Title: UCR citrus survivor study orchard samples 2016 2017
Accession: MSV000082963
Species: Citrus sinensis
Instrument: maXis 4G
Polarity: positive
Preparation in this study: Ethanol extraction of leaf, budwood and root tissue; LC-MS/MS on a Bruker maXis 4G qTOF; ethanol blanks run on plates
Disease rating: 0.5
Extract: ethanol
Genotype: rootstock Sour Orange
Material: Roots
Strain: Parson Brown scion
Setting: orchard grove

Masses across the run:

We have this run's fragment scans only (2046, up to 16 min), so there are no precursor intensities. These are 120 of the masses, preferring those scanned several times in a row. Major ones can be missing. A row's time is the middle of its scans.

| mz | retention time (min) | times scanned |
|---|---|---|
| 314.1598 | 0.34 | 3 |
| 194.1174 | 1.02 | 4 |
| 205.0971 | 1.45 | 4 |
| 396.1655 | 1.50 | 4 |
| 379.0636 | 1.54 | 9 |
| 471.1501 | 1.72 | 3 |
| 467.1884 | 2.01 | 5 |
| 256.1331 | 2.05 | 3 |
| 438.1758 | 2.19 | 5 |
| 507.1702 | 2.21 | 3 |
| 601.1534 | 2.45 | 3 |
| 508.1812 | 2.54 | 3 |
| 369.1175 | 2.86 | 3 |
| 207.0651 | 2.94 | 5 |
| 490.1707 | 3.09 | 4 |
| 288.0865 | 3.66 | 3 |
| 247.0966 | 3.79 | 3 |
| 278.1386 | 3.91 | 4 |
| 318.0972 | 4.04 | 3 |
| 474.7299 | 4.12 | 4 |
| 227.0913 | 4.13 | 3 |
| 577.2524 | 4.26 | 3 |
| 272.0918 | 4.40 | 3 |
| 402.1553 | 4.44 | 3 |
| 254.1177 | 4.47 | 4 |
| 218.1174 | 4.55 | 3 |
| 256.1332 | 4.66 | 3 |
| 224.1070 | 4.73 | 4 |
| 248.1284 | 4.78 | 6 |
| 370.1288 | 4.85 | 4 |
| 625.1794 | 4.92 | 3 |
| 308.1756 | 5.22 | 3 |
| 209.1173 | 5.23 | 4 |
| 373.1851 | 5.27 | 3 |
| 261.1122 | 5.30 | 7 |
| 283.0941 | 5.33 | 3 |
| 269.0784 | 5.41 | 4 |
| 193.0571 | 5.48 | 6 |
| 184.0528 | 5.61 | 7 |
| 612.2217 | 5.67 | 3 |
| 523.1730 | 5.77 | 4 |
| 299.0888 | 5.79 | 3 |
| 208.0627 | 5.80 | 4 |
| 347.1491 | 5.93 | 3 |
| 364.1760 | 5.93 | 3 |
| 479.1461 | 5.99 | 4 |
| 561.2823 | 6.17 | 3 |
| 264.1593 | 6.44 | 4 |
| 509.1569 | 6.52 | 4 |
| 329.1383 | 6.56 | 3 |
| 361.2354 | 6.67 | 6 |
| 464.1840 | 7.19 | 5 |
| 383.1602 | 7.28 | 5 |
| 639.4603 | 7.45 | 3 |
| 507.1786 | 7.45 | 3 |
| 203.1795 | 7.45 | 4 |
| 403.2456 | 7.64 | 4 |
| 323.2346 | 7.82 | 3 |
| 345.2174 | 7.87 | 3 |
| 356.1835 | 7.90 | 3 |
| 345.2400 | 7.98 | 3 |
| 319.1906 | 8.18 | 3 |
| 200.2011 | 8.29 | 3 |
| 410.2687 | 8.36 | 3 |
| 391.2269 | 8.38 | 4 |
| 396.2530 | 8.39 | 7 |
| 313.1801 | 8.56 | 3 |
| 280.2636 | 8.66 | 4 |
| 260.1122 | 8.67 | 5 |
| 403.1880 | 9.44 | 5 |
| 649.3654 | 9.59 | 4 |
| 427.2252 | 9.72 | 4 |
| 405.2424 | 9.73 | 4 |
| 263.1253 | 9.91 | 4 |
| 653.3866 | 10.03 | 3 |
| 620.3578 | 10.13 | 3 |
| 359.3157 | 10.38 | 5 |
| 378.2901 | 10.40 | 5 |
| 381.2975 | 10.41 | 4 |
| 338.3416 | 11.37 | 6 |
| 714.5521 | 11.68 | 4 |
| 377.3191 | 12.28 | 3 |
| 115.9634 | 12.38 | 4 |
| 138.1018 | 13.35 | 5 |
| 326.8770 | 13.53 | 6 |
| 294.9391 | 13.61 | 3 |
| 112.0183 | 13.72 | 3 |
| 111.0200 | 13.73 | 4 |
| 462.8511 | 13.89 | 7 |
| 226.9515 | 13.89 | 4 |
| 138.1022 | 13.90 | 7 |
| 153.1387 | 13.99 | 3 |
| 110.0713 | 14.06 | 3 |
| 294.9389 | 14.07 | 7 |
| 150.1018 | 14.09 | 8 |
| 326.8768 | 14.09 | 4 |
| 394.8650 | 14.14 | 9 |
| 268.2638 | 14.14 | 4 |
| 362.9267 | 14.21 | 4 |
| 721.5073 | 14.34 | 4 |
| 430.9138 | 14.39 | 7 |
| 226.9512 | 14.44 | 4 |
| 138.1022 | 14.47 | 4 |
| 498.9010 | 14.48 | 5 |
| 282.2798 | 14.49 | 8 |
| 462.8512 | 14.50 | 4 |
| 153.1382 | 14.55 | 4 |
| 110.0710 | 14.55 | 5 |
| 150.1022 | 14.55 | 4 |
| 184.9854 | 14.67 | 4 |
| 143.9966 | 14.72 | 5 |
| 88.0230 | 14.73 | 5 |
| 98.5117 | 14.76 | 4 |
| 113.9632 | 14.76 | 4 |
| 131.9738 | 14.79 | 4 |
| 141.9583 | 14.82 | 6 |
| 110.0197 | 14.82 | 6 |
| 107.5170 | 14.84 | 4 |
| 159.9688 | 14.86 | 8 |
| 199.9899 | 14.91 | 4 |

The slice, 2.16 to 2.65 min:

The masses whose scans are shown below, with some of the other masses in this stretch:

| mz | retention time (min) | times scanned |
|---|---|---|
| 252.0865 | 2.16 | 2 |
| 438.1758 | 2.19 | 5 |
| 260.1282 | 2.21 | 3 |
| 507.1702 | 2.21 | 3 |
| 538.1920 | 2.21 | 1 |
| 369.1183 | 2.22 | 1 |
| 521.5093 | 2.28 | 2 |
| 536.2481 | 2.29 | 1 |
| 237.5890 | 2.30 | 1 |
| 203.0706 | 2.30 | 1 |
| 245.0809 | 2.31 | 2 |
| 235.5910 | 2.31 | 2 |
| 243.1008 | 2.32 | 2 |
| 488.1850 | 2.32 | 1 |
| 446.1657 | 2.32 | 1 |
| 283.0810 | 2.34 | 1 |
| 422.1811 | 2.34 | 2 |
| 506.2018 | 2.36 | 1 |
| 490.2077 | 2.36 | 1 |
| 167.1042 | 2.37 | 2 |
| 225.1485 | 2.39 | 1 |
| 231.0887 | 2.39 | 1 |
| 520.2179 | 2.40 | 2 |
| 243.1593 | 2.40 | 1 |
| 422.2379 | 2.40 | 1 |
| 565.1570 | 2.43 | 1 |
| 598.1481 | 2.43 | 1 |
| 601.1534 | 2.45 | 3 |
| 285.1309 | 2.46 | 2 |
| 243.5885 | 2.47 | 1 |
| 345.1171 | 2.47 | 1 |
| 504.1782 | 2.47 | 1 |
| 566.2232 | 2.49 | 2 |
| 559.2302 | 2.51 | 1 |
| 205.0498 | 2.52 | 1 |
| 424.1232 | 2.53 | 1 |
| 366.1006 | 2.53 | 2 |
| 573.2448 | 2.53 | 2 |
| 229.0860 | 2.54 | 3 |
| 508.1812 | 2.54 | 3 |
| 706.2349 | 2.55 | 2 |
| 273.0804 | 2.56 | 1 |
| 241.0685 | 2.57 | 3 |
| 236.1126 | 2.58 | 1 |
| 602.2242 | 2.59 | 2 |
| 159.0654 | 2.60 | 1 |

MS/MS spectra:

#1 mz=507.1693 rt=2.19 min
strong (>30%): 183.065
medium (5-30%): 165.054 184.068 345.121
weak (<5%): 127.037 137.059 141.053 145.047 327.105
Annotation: Likely formula C21H30O14 ([M+H]+, ion C21H31O14+). Estimated probability 0.98.
Assigned peaks:
- 345.121 C15H21O9+
- 183.065 C9H11O4+
- 165.054 C9H9O3+

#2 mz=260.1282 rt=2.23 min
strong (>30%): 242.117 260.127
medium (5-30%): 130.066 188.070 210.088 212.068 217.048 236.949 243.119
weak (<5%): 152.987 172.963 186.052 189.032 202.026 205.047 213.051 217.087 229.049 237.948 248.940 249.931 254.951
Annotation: Likely formula C15H17NO3 ([M+H]+, ion C15H18NO3+). Estimated probability 0.72.
Assigned peaks:
- 260.127 C15H18NO3+ (precursor)
- 242.117 C15H16NO2+ (loss of H2O)
- 217.087 C13H13O3+ (loss of C2H5N)
- 188.070 C11H10NO2+ (loss of C4H8O)
- 130.066 C9H8N+
Structure candidates for C15H17NO3 [M+H]+, most likely first:
- Platydesmine, COc1c2c(nc3ccccc13)OC(C(C)(C)O)C2: 0.18
- Ribalinine, Cn1c2c(c(=O)c3ccccc31)CC(O)C(C)(C)O2: 0.04
- COc1c(C=CC(C)(C)O)c(=O)[nH]c2ccccc12: 0.04
- Cn1c2c(c(=O)c3ccccc31)CC(C(C)(C)O)O2: 0.03
- something else: 0.71

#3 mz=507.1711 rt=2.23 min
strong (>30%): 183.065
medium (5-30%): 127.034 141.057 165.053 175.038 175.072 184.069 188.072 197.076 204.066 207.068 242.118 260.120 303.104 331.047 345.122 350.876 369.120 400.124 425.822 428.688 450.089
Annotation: Ion formula probably C21H31O14+. This scan alone may not settle the call. Estimated probability 0.81.
Assigned peaks:
- 369.120 C17H21O9+
- 183.065 C9H11O4+
- 175.038 C10H7O3+

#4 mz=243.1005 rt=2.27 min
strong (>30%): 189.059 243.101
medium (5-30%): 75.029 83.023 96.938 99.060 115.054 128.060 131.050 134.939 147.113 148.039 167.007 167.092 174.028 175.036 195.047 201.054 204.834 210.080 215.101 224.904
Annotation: Ion formula C15H15O3+; adduct and structure open. This scan alone may not settle the call.

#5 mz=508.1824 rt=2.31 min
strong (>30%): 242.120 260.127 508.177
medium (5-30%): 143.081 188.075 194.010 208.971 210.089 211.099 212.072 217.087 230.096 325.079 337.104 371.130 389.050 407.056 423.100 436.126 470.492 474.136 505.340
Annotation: Ion formula C24H30NO11+; adduct and structure open. This scan alone may not settle the call.

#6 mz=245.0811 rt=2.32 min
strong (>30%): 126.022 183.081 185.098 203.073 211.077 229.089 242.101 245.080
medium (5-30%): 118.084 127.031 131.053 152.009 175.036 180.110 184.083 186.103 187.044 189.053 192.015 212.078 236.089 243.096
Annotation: Ion formula probably C14H13O4+. Some main peaks are unassigned, so the spectrum may be mixed.

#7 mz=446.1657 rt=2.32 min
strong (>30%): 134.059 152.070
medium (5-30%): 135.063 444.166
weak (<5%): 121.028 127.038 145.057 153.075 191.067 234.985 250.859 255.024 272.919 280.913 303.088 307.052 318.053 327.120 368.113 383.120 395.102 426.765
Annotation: Likely formula C19H27NO11 ([M+H]+, ion C19H28NO11+). Estimated probability 0.91.
Assigned peaks:
- 152.070 C8H10NO2+
- 134.059 C8H8NO+
Structure candidates for C19H27NO11 [M+H]+, most likely first:
- Lucuminamide, NC(=O)C(OC1OC(COC2OCC(O)C(O)C2O)C(O)C(O)C1O)c1ccccc1: 0.20
- something else: 0.80

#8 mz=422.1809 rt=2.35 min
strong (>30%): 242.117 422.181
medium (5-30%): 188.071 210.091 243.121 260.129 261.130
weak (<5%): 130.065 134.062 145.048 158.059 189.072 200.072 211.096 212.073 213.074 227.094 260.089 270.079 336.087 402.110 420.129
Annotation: Likely formula C21H27NO8 ([M+H]+, ion C21H28NO8+). Estimated probability 0.93.
Assigned peaks:
- 422.181 C21H28NO8+ (precursor)
- 260.129 C15H18NO3+
- 242.117 C15H16NO2+
- 210.091 C14H12NO+
- 200.072 C12H10NO2+
- 188.071 C11H10NO2+
- 158.059 C10H8NO+
Structure candidates for C21H27NO8 [M+H]+, most likely first:
- COc1c2c(nc3ccccc13)OC(C)(C)C(OC1OC(CO)C(O)C(O)C1O)C2 (in silico): 0.12
- something else: 0.88

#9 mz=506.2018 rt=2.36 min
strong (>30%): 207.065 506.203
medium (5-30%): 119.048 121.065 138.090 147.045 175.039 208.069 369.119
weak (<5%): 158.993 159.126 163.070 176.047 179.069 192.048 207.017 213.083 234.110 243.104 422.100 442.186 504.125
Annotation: Likely formula C25H31NO10 ([M+H]+, ion C25H32NO10+). Estimated probability 0.95.
Assigned peaks:
- 506.203 C25H32NO10+ (precursor)
- 369.119 C17H21O9+
- 207.065 C11H11O4+
- 175.039 C10H7O3+
- 147.045 C9H7O2+
- 138.090 C8H12NO+
- 121.065 C8H9O+
- 119.048 C8H7O+
Structure candidates for C25H31NO10 [M+H]+, most likely first:
- COc1cc(C=CC(=O)OCC2OC(Oc3ccc(CCN)cc3)C(O)C(O)C2O)cc(OC)c1O (in silico): 0.19
- something else: 0.81

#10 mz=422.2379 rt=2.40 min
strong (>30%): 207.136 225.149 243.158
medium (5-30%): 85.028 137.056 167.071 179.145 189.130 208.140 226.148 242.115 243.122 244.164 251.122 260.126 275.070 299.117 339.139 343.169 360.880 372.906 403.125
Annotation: Likely formula C19H32O9 ([M+NH4]+, ion C19H36NO9+). Estimated probability 0.92.
Assigned peaks:
- 243.158 C13H23O4+
- 243.122 C12H19O5+
- 225.149 C13H21O3+
- 207.136 C13H19O2+
- 167.071 C9H11O3+
- 85.028 C4H5O2+

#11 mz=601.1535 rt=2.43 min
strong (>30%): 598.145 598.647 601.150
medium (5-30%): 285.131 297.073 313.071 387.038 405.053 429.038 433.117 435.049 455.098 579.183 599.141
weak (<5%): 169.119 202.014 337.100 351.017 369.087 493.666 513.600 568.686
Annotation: Ion formula probably C27H30NaO14+.

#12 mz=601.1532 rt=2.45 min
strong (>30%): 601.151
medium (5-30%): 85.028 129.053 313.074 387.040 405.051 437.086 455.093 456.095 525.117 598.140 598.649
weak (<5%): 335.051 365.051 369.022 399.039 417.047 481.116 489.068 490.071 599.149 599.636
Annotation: Tentatively Vitexin-2''-O-rhamnoside, CC1OC(OC2C(c3c(O)cc(O)c4c(=O)cc(-c5ccc(O)cc5)oc34)OC(CO)C(O)C2O)C(O)C(O)C1O or a related isomer (C27H30O14, [M+Na]+).

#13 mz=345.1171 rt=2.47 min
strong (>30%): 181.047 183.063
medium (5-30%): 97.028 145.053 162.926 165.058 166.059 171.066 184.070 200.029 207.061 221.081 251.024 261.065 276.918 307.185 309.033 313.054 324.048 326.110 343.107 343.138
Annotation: Likely formula C15H20O9 ([M+H]+, ion C15H21O9+). Some main peaks are unassigned, so the spectrum may be mixed.

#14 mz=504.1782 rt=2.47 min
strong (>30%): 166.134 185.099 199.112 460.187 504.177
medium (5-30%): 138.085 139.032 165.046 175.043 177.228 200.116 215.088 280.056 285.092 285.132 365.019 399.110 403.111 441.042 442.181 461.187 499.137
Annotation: Ion formula probably C22H31O13+. What was isolated is the M+1 isotope of that ion. Estimated probability 0.52.

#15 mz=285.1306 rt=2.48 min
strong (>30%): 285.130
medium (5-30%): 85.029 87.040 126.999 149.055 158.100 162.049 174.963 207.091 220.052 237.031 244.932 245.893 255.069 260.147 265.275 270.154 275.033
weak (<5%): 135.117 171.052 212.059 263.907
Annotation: By mass alone: 135.117 C10H15+, 85.029 C4H5O2+.

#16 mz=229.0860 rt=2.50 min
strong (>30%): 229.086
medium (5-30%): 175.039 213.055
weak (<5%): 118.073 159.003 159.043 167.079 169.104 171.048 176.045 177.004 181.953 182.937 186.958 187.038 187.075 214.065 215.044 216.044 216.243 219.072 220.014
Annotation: Ion formula C14H13O3+; adduct and structure open. Estimated probability 0.98.
Assigned peaks:
- 229.086 C14H13O3+ (precursor)
- 213.055 C13H9O3+ (loss of CH4)
- 187.075 C12H11O2+ (loss of C2H2O)
- 187.038 C11H7O3+ (loss of C3H6)
- 175.039 C10H7O3+ (loss of C4H6)
- 159.043 C10H7O2+ (loss of C4H6O)
Structure candidates for C14H14O4 [M+H-H2O]+, most likely first:
- Marmesin, CC(C)(O)C1Cc2cc3ccc(=O)oc3cc2O1: 0.25
- something else: 0.75

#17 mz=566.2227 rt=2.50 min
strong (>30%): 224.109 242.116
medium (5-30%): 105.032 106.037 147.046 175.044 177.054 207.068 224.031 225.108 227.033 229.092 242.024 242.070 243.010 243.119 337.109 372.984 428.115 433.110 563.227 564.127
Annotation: Ion formula probably C27H36NO12+.

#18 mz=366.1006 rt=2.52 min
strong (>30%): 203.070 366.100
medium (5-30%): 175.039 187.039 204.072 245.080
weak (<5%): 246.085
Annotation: Ion formula C17H20NO6S+; adduct and structure open. Estimated probability 0.98.
Assigned peaks:
- 366.100 C17H20NO6S+ (precursor)
- 245.080 C14H13O4+
- 203.070 C12H11O3+
- 187.039 C11H7O3+
- 175.039 C10H7O3+

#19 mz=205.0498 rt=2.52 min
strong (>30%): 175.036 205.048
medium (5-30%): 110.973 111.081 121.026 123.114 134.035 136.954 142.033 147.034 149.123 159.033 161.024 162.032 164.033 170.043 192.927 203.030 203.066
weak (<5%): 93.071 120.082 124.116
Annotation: Ion formula C11H9O4+; adduct and structure open. This scan alone may not settle the call.

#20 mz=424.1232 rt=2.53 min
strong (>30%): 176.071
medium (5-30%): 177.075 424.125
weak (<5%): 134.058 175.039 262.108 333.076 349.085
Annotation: Likely formula C19H21NO10 ([M+H]+, ion C19H22NO10+). Estimated probability 0.80.
Assigned peaks:
- 424.125 C19H22NO10+ (precursor)
- 262.108 C14H16NO4+
- 176.071 C10H10NO2+
Structure candidates for C19H21NO10 [M+H]+, most likely first:
- Cn1c(=O)cc(OC2OC(COC(=O)CC(=O)O)C(O)C(O)C2O)c2ccccc21 (in silico): 0.14
- something else: 0.86

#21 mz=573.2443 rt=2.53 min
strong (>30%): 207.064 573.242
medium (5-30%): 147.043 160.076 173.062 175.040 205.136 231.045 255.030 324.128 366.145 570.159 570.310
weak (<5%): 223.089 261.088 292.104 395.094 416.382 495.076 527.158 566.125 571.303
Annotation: Ion formula probably C29H37N2O10+. This scan alone may not settle the call. Estimated probability 0.71.
Assigned peaks:
- 573.242 C29H37N2O10+ (precursor)
- 395.094 C18H19O10+
- 324.128 C12H22NO9+
- 292.104 C11H18NO8+
- 261.088 C13H13N2O4+
- 207.064 C11H11O4+
- 175.040 C10H7O3+
- 160.076 C10H10NO+
- 147.043 C9H7O2+

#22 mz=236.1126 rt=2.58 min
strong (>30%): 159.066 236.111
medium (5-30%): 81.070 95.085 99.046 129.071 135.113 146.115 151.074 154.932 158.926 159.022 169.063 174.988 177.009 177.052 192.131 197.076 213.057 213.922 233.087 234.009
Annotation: [M+NH4]+ of C9H14O6, probably triacetin, CC(=O)OCC(COC(C)=O)OC(C)=O. This scan alone may not settle the call. Estimated probability 0.83.
Assigned peaks:
- 236.111 C9H18NO6+ (precursor)
- 159.066 C7H11O4+ (loss of C2H7NO2)
- 95.085 C7H11+
- 81.070 C6H9+
Structure candidates for C9H14O6 [M+NH4]+, most likely first:
- triacetin, CC(=O)OCC(COC(C)=O)OC(C)=O: 0.83
- something else: 0.17

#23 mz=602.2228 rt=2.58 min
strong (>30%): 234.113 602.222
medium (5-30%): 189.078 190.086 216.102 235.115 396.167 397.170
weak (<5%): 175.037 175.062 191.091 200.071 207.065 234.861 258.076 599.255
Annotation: Ion formula probably C30H36NO12+. Estimated probability 0.65.
Assigned peaks:
- 602.222 C30H36NO12+ (precursor)
- 396.167 C19H26NO8+
- 234.113 C13H16NO3+
- 216.102 C13H14NO2+
- 207.065 C11H11O4+
- 190.086 C11H12NO2+

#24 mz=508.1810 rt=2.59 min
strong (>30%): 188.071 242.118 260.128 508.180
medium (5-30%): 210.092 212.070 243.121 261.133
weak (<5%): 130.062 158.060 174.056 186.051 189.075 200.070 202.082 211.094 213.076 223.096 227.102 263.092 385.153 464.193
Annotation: Likely formula C24H29NO11 ([M+H]+, ion C24H30NO11+). Estimated probability 0.91.
Assigned peaks:
- 508.180 C24H30NO11+ (precursor)
- 260.128 C15H18NO3+
- 242.118 C15H16NO2+
- 212.070 C13H10NO2+
- 210.092 C14H12NO+
- 200.070 C12H10NO2+
- 188.071 C11H10NO2+
- 158.060 C10H8NO+

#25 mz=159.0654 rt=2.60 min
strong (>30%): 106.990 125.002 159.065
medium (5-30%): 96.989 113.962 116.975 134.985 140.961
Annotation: Ion formula probably C7H11O4+.

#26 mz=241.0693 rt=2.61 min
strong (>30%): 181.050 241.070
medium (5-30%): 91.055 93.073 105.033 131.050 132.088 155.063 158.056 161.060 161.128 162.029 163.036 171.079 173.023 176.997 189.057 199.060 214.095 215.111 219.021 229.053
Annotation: Appears at about the same time as scan 22, and the two masses fit one molecule, C9H14O6, as [M+NH4]+ there and [M+Na]+ here. That would make the ion C9H14NaO6+.

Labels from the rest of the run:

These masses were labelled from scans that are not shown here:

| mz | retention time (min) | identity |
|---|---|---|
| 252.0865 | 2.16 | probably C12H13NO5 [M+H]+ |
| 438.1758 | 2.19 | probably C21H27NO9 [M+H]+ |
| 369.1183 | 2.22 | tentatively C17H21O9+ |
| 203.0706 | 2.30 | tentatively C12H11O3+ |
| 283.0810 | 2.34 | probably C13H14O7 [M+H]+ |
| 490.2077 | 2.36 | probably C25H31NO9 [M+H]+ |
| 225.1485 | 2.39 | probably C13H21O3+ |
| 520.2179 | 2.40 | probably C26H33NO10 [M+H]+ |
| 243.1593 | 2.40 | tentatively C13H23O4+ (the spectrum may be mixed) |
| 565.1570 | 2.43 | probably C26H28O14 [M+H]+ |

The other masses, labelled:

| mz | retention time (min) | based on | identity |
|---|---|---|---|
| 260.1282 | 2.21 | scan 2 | probably C15H17NO3 [M+H]+ |
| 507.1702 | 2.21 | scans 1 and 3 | probably C21H30O14 [M+H]+ |
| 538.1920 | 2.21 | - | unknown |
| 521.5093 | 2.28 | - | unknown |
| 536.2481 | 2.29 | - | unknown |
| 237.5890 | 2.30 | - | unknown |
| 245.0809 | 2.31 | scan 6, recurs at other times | tentatively C14H13O4+ (the spectrum may be mixed) (perhaps background, or a peak's tail) |
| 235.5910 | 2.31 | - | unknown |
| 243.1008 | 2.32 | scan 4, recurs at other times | probably C15H15O3+ (perhaps background, or a peak's tail) |
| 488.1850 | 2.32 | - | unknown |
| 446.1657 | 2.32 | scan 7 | probably C19H27NO11 [M+H]+ |
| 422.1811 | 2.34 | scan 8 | probably C21H27NO8 [M+H]+ |
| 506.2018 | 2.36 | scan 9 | probably C25H31NO10 [M+H]+ |
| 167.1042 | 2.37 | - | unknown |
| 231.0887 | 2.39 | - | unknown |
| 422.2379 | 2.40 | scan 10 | probably C19H32O9 [M+NH4]+ |
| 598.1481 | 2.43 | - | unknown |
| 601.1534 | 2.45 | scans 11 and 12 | tentatively Vitexin-2''-O-rhamnoside or an isomer, C27H30O14 [M+Na]+ |
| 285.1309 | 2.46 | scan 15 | unknown |
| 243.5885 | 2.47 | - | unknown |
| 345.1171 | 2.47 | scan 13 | probably C15H20O9 [M+H]+ (the spectrum may be mixed) |
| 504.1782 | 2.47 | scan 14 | perhaps an isotope peak of C22H31O13+ |
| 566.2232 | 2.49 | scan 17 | tentatively C27H36NO12+ |
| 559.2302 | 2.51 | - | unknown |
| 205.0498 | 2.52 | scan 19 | probably C11H9O4+ |
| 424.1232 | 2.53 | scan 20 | probably C19H21NO10 [M+H]+ |
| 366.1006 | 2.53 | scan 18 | C17H20NO6S+ |
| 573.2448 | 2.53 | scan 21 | tentatively C29H37N2O10+ |
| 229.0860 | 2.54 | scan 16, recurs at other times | C14H13O3+ (perhaps background, or a peak's tail) |
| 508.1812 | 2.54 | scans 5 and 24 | probably C24H29NO11 [M+H]+ |
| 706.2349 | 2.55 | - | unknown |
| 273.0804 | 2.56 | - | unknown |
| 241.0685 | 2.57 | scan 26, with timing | probably [M+Na]+ of the molecule that gives 236.1126 (likely triacetin) |
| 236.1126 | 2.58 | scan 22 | likely triacetin, C9H14O6 [M+NH4]+ |
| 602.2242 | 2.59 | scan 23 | tentatively C30H36NO12+ |
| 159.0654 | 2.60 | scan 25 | tentatively C7H11O4+ |

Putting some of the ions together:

- At 2.58 min, 2 masses probably come from one molecule, likely triacetin (C9H14O6): 236.1126 [M+NH4]+ and 241.0685 [M+Na]+.